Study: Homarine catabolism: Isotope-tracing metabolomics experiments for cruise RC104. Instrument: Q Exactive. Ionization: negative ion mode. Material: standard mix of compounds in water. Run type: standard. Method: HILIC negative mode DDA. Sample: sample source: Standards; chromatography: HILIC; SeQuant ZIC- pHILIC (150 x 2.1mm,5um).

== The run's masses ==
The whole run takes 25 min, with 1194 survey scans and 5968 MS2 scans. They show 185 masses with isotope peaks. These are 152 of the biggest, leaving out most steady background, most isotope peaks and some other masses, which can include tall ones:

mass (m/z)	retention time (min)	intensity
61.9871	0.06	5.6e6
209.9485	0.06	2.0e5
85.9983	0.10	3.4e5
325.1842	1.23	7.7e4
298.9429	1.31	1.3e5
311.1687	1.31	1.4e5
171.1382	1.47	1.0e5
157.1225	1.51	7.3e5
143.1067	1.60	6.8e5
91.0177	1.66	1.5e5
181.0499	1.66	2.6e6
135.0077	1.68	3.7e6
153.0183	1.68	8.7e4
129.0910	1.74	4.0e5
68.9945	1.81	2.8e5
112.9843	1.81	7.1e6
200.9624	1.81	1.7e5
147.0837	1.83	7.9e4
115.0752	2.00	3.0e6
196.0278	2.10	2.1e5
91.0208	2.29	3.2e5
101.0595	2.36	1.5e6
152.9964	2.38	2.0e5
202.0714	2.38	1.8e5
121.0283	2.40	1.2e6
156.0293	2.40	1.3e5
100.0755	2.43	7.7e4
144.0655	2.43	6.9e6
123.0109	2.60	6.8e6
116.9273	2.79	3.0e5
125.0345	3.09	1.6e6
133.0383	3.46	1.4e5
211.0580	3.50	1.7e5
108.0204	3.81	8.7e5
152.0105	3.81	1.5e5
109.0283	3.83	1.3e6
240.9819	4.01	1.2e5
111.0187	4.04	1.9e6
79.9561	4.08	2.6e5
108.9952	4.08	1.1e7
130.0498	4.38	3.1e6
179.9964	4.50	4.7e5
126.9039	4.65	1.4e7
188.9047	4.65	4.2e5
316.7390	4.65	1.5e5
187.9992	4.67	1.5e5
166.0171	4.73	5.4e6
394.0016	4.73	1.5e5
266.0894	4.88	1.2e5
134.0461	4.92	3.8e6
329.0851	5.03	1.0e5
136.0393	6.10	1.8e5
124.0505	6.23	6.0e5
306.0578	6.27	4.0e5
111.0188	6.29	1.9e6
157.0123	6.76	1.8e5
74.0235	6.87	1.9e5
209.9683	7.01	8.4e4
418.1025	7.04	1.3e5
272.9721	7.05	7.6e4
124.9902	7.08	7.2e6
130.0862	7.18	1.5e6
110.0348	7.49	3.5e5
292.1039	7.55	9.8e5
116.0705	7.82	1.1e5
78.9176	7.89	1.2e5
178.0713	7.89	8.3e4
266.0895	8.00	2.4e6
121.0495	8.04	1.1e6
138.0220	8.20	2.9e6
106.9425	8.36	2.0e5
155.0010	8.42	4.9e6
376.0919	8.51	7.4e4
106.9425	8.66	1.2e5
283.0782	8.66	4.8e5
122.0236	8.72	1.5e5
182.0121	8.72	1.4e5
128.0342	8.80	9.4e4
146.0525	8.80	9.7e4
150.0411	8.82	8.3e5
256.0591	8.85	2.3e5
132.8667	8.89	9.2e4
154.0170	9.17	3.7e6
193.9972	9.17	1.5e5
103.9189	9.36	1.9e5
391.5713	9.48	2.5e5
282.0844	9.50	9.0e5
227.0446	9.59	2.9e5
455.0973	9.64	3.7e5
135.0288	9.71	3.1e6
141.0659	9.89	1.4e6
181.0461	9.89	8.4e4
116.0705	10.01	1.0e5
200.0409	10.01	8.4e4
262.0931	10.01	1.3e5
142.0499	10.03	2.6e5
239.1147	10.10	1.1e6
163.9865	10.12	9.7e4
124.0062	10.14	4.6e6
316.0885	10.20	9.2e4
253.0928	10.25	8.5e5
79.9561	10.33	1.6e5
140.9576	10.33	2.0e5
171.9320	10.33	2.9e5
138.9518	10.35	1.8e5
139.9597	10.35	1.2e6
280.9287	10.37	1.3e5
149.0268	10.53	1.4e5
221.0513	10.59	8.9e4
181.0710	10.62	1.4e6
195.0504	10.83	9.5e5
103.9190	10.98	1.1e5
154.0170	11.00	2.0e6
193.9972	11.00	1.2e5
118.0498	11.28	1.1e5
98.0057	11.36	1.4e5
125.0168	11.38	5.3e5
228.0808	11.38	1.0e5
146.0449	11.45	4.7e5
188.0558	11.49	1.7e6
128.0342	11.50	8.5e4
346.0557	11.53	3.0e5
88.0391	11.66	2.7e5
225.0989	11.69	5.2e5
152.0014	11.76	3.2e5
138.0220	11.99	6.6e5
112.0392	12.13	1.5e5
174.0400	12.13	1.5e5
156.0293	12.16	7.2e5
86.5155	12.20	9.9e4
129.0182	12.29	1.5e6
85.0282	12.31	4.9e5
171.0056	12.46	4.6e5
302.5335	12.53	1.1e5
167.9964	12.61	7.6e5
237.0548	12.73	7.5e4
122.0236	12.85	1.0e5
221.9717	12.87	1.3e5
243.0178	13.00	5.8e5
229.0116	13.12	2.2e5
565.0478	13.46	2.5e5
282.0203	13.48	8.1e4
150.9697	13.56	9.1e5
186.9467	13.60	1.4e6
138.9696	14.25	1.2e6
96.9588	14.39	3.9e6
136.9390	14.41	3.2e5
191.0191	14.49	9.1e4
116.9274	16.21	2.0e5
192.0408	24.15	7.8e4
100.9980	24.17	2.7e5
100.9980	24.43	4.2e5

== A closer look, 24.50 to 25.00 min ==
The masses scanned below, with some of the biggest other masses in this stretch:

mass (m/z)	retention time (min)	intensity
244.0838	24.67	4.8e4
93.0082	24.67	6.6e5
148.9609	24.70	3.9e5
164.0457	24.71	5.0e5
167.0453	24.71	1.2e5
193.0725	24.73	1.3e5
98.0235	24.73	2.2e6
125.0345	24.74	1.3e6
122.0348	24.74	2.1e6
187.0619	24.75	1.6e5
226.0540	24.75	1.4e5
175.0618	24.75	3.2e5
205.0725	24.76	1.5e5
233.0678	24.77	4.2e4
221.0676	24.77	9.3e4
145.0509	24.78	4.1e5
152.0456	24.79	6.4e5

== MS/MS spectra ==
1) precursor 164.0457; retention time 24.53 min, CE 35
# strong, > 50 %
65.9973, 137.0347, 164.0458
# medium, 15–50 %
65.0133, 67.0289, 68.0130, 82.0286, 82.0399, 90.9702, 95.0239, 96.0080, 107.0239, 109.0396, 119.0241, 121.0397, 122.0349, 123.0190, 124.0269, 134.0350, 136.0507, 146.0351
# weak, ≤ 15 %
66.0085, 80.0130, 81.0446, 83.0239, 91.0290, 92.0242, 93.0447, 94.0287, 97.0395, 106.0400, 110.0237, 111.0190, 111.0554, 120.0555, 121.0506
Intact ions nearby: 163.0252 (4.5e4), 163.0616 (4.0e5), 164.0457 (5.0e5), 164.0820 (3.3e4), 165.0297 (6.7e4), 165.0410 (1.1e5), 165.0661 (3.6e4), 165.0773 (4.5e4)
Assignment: Mass differences fit C2H2O to 122.0349, HNCO to 121.0397, CH3NO to 119.0241. Low-mass fragments fit 123.0190 C5H3N2O2-, 122.0349 C5H4N3O-, 120.0555 C6H6N3-, 111.0190 C4H3N2O2-, 110.0237 C5H4NO2-, 109.0396 C5H5N2O-, 106.0400 C5H4N3-, 97.0395 C4H5N2O-, 96.0080 C4H2NO2-, 95.0239 C4H3N2O-, 94.0287 C5H4NO-, 93.0447 C5H5N2-, 92.0242 C4H2N3-, 91.0290 C5H3N2-, 83.0239 C3H3N2O-, 82.0399 C3H4N3-, 82.0286 C4H4NO-, 81.0446 C4H5N2-, 80.0130 C4H2NO-, 68.0130 C3H2NO-, 67.0289 C3H3N2-.

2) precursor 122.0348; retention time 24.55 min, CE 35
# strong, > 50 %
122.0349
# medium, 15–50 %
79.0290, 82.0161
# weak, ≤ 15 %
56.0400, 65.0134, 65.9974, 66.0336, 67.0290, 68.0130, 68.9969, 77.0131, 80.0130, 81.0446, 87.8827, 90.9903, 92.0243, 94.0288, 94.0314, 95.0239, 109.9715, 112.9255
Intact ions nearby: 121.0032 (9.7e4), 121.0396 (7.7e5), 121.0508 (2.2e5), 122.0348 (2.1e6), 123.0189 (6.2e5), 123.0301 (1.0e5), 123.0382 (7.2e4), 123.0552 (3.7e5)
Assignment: Mass differences fit HCN to 95.0239, CH2O to 92.0243, HNCO to 79.0290. Low-mass fragments fit 95.0239 C4H3N2O-, 94.0288 C5H4NO-, 92.0243 C4H2N3-, 79.0290 C4H3N2-, 68.0130 C3H2NO-, 67.0290 C3H3N2-.

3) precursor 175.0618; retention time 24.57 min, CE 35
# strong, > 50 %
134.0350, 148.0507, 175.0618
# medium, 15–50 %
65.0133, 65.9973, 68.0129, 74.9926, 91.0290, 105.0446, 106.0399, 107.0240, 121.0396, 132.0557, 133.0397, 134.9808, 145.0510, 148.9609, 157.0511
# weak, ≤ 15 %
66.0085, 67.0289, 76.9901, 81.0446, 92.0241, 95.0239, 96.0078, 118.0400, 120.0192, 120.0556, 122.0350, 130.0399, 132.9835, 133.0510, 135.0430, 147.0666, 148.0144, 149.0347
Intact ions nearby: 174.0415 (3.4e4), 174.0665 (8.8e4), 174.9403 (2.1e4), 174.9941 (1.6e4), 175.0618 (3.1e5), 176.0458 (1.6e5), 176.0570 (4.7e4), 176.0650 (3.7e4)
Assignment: Mass differences fit C2H2O to 133.0510, HNCO to 132.0557, CH3NO to 130.0399. Low-mass fragments fit 133.0510 C6H5N4-, 132.0557 C7H6N3-, 130.0399 C7H4N3-, 122.0350 C5H4N3O-, 120.0556 C6H6N3-, 118.0400 C6H4N3-, 106.0399 C5H4N3-, 105.0446 C6H5N2-, 96.0078 C4H2NO2-, 95.0239 C4H3N2O-, 92.0241 C4H2N3-, 91.0290 C5H3N2-, 81.0446 C4H5N2-, 68.0129 C3H2NO-, 67.0289 C3H3N2-.

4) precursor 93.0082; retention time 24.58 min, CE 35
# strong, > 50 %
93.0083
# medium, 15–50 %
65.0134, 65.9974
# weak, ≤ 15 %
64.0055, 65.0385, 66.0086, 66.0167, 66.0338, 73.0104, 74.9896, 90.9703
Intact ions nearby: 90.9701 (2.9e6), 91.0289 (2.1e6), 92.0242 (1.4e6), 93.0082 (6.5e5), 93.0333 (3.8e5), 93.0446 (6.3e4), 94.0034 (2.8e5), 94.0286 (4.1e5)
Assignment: Mass differences fit HCN to 65.9974, CO to 65.0134.

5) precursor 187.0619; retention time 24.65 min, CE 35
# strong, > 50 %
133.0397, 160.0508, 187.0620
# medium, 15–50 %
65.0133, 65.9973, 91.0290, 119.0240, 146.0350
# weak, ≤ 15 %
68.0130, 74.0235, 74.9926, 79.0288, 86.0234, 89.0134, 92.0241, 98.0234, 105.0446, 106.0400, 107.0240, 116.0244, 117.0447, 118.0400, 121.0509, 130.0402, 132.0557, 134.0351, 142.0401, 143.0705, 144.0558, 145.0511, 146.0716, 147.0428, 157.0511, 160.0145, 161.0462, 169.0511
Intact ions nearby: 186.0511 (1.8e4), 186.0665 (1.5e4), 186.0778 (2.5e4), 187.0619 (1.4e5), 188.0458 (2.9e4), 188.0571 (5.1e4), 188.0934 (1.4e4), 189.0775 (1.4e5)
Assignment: Best ion formula, uncertain: C9H7N4O-. May be an in-source fragment.
Fragment ions: 187.0620: precursor | 160.0508: C8H6N3O- | 157.0511: C8H5N4- | 147.0428: C7H5N3O-• | 146.0350: C7H4N3O- | 145.0511: C7H5N4- | 144.0558: C8H6N3- | 134.0351: C6H4N3O- | 133.0397: C7H5N2O- | 132.0557: C7H6N3- | 130.0402: C7H4N3- | 121.0509: C5H5N4- | 118.0400: C6H4N3- | 117.0447: C7H5N2- | 107.0240: C5H3N2O- | 106.0400: C5H4N3- | 105.0446: C6H5N2- | 92.0241: C4H2N3- | 91.0290: C5H3N2- | 68.0130: C3H2NO- | 65.9973: C3NO- | 65.0133: C3HN2-

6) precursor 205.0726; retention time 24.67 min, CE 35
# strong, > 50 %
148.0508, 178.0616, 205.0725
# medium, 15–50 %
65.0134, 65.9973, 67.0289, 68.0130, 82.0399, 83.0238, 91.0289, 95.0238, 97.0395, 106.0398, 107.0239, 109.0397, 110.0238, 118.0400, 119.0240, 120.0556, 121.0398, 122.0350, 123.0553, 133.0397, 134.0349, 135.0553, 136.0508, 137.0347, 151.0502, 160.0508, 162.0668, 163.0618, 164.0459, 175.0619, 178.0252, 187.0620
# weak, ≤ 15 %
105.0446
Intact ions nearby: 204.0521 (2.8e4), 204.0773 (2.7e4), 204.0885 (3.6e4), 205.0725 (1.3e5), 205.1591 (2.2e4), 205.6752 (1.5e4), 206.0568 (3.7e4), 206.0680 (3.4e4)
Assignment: Best ion formula, uncertain: C9H9N4O2-. This spectrum alone may not be enough to confirm it.
Fragment ions: 205.0725: precursor | 160.0508: C8H6N3O- | 151.0502: C7H7N2O2- | 148.0508: C7H6N3O- | 137.0347: C6H5N2O2- | 136.0508: C6H6N3O- | 135.0553: C7H7N2O- | 134.0349: C6H4N3O- | 133.0397: C7H5N2O- | 123.0553: C6H7N2O- | 122.0350: C5H4N3O- | 121.0398: C6H5N2O- | 120.0556: C6H6N3- | 118.0400: C6H4N3- | 110.0238: C5H4NO2- | 109.0397: C5H5N2O- | 107.0239: C5H3N2O- | 106.0398: C5H4N3- | 105.0446: C6H5N2- | 97.0395: C4H5N2O- | 95.0238: C4H3N2O- | 91.0289: C5H3N2- | 83.0238: C3H3N2O- | 82.0399: C3H4N3- | 68.0130: C3H2NO- | 67.0289: C3H3N2- | 65.9973: C3NO- | 65.0134: C3HN2-

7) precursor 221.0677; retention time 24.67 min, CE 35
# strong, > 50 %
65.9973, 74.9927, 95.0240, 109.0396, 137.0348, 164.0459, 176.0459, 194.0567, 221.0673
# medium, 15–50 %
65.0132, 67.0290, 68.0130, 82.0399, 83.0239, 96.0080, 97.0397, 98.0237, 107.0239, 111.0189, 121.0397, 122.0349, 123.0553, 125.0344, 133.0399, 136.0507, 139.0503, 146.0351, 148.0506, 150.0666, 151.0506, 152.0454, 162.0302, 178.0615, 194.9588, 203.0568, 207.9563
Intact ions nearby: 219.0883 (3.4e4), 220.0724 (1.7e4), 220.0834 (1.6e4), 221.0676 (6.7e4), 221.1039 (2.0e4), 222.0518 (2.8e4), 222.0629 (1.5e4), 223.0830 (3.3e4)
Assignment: Mass differences fit C2H5NO2 to 146.0351. Low-mass fragments fit 139.0503 C6H7N2O2-, 125.0344 C5H5N2O2-, 123.0553 C6H7N2O-, 122.0349 C5H4N3O-, 111.0189 C4H3N2O2-, 109.0396 C5H5N2O-, 98.0237 C4H4NO2-, 97.0397 C4H5N2O-, 96.0080 C4H2NO2-, 95.0240 C4H3N2O-, 83.0239 C3H3N2O-, 82.0399 C3H4N3-, 68.0130 C3H2NO-, 67.0290 C3H3N2-.

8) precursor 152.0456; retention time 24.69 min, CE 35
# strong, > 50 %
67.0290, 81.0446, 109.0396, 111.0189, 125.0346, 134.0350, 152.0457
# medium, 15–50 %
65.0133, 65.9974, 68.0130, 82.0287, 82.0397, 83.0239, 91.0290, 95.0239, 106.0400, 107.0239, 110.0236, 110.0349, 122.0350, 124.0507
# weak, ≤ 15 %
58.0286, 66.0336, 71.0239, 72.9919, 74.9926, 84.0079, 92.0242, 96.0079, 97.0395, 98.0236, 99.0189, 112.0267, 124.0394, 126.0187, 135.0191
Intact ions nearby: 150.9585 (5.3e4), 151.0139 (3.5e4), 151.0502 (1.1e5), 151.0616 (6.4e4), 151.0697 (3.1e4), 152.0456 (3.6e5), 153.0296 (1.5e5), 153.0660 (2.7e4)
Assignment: Best ion formula, uncertain: C6H6N3O2-.
Fragment ions: 152.0457: precursor | 134.0350: C6H4N3O- | 125.0346: C5H5N2O2- | 124.0507: C5H6N3O- | 122.0350: C5H4N3O- | 111.0189: C4H3N2O2- | 110.0349: C4H4N3O- | 110.0236: C5H4NO2- | 109.0396: C5H5N2O- | 107.0239: C5H3N2O- | 106.0400: C5H4N3- | 99.0189: C3H3N2O2- | 98.0236: C4H4NO2- | 97.0395: C4H5N2O- | 96.0079: C4H2NO2- | 95.0239: C4H3N2O- | 92.0242: C4H2N3- | 91.0290: C5H3N2- | 84.0079: C3H2NO2- | 83.0239: C3H3N2O- | 82.0397: C3H4N3- | 82.0287: C4H4NO- | 81.0446: C4H5N2- | 71.0239: C2H3N2O- | 68.0130: C3H2NO- | 67.0290: C3H3N2- | 66.0336: C4H4N- | 65.9974: C3NO- | 65.0133: C3HN2- | 58.0286: C2H4NO-

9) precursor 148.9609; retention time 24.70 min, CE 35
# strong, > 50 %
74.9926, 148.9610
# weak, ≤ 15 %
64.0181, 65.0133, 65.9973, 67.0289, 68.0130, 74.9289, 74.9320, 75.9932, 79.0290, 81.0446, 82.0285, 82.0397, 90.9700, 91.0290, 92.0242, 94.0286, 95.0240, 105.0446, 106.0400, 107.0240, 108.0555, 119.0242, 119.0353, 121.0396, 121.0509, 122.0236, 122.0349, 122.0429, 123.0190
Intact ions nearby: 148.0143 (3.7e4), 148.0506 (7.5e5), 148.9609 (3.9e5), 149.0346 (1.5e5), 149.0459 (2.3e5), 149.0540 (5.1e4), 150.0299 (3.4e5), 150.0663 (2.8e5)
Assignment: Unassigned. The spectrum may be mixed.

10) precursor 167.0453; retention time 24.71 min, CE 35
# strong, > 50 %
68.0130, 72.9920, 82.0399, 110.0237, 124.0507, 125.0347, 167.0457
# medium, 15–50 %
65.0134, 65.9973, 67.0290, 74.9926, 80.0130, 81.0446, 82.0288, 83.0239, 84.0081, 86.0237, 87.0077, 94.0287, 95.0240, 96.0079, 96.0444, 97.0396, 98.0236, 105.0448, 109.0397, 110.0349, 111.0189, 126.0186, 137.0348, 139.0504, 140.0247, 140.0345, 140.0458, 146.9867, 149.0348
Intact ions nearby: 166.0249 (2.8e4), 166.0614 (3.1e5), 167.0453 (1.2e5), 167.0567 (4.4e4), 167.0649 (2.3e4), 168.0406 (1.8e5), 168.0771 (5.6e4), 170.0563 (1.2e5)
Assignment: Mass differences fit C3H2O3 to 81.0446. Low-mass fragments fit 126.0186 C5H4NO3-, 125.0347 C5H5N2O2-, 111.0189 C4H3N2O2-, 110.0349 C4H4N3O-, 110.0237 C5H4NO2-, 109.0397 C5H5N2O-, 105.0448 C6H5N2-, 98.0236 C4H4NO2-, 97.0396 C4H5N2O-, 96.0444 C5H6NO-, 96.0079 C4H2NO2-, 95.0240 C4H3N2O-, 94.0287 C5H4NO-, 87.0077 C3H3O3-, 86.0237 C3H4NO2-, 84.0081 C3H2NO2-, 83.0239 C3H3N2O-, 82.0288 C4H4NO-, 81.0446 C4H5N2-, 80.0130 C4H2NO-, 72.9920 C2HO3-, 68.0130 C3H2NO-, 67.0290 C3H3N2-.

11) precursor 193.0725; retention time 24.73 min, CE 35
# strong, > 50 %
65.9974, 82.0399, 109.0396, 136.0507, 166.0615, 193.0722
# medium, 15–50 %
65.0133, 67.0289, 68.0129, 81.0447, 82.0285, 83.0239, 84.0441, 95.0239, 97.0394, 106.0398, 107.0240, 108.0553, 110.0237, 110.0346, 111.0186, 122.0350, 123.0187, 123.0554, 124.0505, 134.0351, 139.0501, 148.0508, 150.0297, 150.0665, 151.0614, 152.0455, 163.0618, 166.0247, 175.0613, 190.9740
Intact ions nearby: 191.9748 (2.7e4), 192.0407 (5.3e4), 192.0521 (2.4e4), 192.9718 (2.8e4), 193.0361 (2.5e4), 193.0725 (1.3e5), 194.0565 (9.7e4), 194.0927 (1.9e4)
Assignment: Best ion formula, uncertain: C7H13O6-. This ion alone may not settle the call.

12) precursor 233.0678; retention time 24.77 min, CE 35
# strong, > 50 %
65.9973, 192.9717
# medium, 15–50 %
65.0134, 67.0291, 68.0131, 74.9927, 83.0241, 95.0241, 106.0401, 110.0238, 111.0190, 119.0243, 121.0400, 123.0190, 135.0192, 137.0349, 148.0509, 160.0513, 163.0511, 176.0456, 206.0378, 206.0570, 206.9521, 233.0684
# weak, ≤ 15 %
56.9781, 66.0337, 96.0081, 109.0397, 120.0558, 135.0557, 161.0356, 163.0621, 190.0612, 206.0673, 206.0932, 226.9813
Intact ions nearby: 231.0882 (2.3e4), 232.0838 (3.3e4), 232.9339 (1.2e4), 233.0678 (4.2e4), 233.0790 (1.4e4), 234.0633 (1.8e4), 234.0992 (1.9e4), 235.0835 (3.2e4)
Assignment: Low-mass fragments fit 123.0190 C5H3N2O2-, 120.0558 C6H6N3-, 111.0190 C4H3N2O2-, 110.0238 C5H4NO2-, 109.0397 C5H5N2O-, 106.0401 C5H4N3-, 96.0081 C4H2NO2-, 95.0241 C4H3N2O-, 83.0241 C3H3N2O-, 68.0131 C3H2NO-, 67.0291 C3H3N2-, 66.0337 C4H4N-.

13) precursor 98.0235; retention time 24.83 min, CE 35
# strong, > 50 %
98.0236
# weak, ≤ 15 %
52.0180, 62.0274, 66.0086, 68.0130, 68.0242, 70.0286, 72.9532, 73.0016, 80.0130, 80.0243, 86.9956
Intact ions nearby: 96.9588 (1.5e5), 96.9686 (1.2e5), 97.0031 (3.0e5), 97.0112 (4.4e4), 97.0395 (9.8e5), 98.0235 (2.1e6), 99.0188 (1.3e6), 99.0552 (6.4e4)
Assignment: Mass differences fit H2O to 80.0130, CO to 70.0286, CH2O to 68.0130, CH2O2 to 52.0180. Low-mass fragments fit 80.0130 C4H2NO-, 70.0286 C3H4NO-, 68.0242 C2H2N3-, 68.0130 C3H2NO-.

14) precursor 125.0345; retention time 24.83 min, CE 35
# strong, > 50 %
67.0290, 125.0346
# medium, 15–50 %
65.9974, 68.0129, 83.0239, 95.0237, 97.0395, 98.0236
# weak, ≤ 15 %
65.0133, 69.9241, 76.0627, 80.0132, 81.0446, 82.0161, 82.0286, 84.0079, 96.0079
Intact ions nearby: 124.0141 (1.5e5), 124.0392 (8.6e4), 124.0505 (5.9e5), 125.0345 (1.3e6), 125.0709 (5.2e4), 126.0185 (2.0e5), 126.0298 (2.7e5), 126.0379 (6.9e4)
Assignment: Mass differences fit HCN to 98.0236, CO to 97.0395, CH2O to 95.0237, C2H2O to 83.0239. Low-mass fragments fit 98.0236 C4H4NO2-, 97.0395 C4H5N2O-, 96.0079 C4H2NO2-, 95.0237 C4H3N2O-, 84.0079 C3H2NO2-, 83.0239 C3H3N2O-, 82.0286 C4H4NO-, 81.0446 C4H5N2-, 68.0129 C3H2NO-, 67.0290 C3H3N2-.

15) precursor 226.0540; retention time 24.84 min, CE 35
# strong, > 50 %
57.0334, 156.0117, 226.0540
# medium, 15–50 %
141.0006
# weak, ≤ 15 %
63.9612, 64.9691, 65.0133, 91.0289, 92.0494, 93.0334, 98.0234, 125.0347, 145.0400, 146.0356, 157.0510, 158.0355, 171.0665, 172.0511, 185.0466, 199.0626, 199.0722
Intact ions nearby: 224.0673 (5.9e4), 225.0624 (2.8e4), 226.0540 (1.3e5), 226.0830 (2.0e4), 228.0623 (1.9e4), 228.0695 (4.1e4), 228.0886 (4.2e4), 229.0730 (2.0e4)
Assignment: Low-mass fragments fit 92.0494 C6H6N-, 57.0334 C3H5O-.

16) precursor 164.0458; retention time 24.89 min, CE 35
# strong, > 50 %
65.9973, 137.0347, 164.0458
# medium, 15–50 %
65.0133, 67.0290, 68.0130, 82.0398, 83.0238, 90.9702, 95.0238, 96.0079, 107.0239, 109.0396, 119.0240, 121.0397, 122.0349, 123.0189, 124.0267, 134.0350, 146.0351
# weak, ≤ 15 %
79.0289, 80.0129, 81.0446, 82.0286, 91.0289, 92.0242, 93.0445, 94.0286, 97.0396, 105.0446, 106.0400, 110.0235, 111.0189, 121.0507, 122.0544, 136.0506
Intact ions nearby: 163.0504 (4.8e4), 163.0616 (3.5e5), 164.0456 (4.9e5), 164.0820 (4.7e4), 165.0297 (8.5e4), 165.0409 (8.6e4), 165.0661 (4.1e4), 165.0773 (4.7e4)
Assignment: Mass differences fit HCN to 137.0347, CH2O to 134.0350, C2H2O to 122.0349, CH3NO to 119.0240. Low-mass fragments fit 123.0189 C5H3N2O2-, 122.0349 C5H4N3O-, 111.0189 C4H3N2O2-, 110.0235 C5H4NO2-, 109.0396 C5H5N2O-, 106.0400 C5H4N3-, 105.0446 C6H5N2-, 97.0396 C4H5N2O-, 96.0079 C4H2NO2-, 95.0238 C4H3N2O-, 94.0286 C5H4NO-, 93.0445 C5H5N2-, 92.0242 C4H2N3-, 91.0289 C5H3N2-, 83.0238 C3H3N2O-, 82.0398 C3H4N3-, 82.0286 C4H4NO-, 81.0446 C4H5N2-, 80.0129 C4H2NO-, 79.0289 C4H3N2-, 68.0130 C3H2NO-, 67.0290 C3H3N2-.

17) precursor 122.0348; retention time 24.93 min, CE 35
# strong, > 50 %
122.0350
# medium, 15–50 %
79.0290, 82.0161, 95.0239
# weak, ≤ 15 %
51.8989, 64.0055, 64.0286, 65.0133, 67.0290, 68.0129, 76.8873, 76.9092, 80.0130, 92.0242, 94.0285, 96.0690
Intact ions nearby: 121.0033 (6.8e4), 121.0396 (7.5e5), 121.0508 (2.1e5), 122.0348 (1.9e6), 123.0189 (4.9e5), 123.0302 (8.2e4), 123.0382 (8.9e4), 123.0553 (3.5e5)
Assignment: Mass differences fit HCN to 95.0239, CH2O to 92.0242, HNCO to 79.0290. Low-mass fragments fit 95.0239 C4H3N2O-, 94.0285 C5H4NO-, 92.0242 C4H2N3-, 79.0290 C4H3N2-, 67.0290 C3H3N2-.

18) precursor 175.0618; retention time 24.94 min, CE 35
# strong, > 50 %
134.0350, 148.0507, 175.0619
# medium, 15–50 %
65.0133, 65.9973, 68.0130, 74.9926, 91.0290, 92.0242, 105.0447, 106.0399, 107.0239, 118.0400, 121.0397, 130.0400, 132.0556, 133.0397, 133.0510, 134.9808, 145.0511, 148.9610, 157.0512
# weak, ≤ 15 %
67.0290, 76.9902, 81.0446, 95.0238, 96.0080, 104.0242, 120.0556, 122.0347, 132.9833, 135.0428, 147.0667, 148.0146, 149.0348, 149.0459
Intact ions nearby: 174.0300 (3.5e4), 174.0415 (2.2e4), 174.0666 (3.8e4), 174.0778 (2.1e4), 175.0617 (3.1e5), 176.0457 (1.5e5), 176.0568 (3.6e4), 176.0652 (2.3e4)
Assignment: Mass differences fit C2H2O to 133.0510, HNCO to 132.0556, CH3NO to 130.0400. Low-mass fragments fit 133.0510 C6H5N4-, 132.0556 C7H6N3-, 130.0400 C7H4N3-, 122.0347 C5H4N3O-, 120.0556 C6H6N3-, 118.0400 C6H4N3-, 106.0399 C5H4N3-, 105.0447 C6H5N2-, 96.0080 C4H2NO2-, 95.0238 C4H3N2O-, 92.0242 C4H2N3-, 91.0290 C5H3N2-, 81.0446 C4H5N2-, 68.0130 C3H2NO-, 67.0290 C3H3N2-.

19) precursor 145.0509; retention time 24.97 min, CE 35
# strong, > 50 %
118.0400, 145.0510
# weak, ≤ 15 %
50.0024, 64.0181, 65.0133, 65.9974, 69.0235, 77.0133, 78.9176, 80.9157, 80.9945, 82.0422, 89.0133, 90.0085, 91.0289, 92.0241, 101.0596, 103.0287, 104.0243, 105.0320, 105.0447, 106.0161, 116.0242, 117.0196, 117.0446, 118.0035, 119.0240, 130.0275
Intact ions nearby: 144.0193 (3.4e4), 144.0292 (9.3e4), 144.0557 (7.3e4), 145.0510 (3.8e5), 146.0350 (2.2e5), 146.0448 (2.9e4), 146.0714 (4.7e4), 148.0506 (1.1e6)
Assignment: C7H5N4-; most likely C7H6N4 as [M-H]-. No structure assigned.
Fragment ions: 145.0510: precursor | 118.0400: C6H4N3- | 92.0241: C4H2N3- | 91.0289: C5H3N2- | 90.0085: C4N3- | 77.0133: C4HN2- | 65.0133: C3HN2-

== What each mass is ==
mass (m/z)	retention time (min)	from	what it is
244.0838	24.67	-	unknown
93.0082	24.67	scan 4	unknown
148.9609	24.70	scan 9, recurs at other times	unknown (perhaps background, or a peak's tail)
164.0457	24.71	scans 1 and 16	unknown
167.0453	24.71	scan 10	unknown
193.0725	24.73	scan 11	tentatively C7H13O6-
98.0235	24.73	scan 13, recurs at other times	unknown (perhaps background, or a peak's tail)
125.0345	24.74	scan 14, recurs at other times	unknown (perhaps background, or a peak's tail)
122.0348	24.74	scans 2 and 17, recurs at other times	unknown (perhaps background, or a peak's tail)
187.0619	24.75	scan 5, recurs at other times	tentatively C9H7N4O- (perhaps background, or a peak's tail)
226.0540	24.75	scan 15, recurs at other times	unknown (perhaps background, or a peak's tail)
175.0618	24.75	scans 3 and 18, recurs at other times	unknown (perhaps background, or a peak's tail)
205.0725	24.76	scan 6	tentatively C9H9N4O2-
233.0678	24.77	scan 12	unknown
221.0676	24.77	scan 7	unknown
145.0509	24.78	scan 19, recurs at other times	probably C7H6N4 [M-H]- (perhaps background, or a peak's tail)
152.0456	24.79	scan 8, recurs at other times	tentatively C6H6N3O2- (perhaps background, or a peak's tail)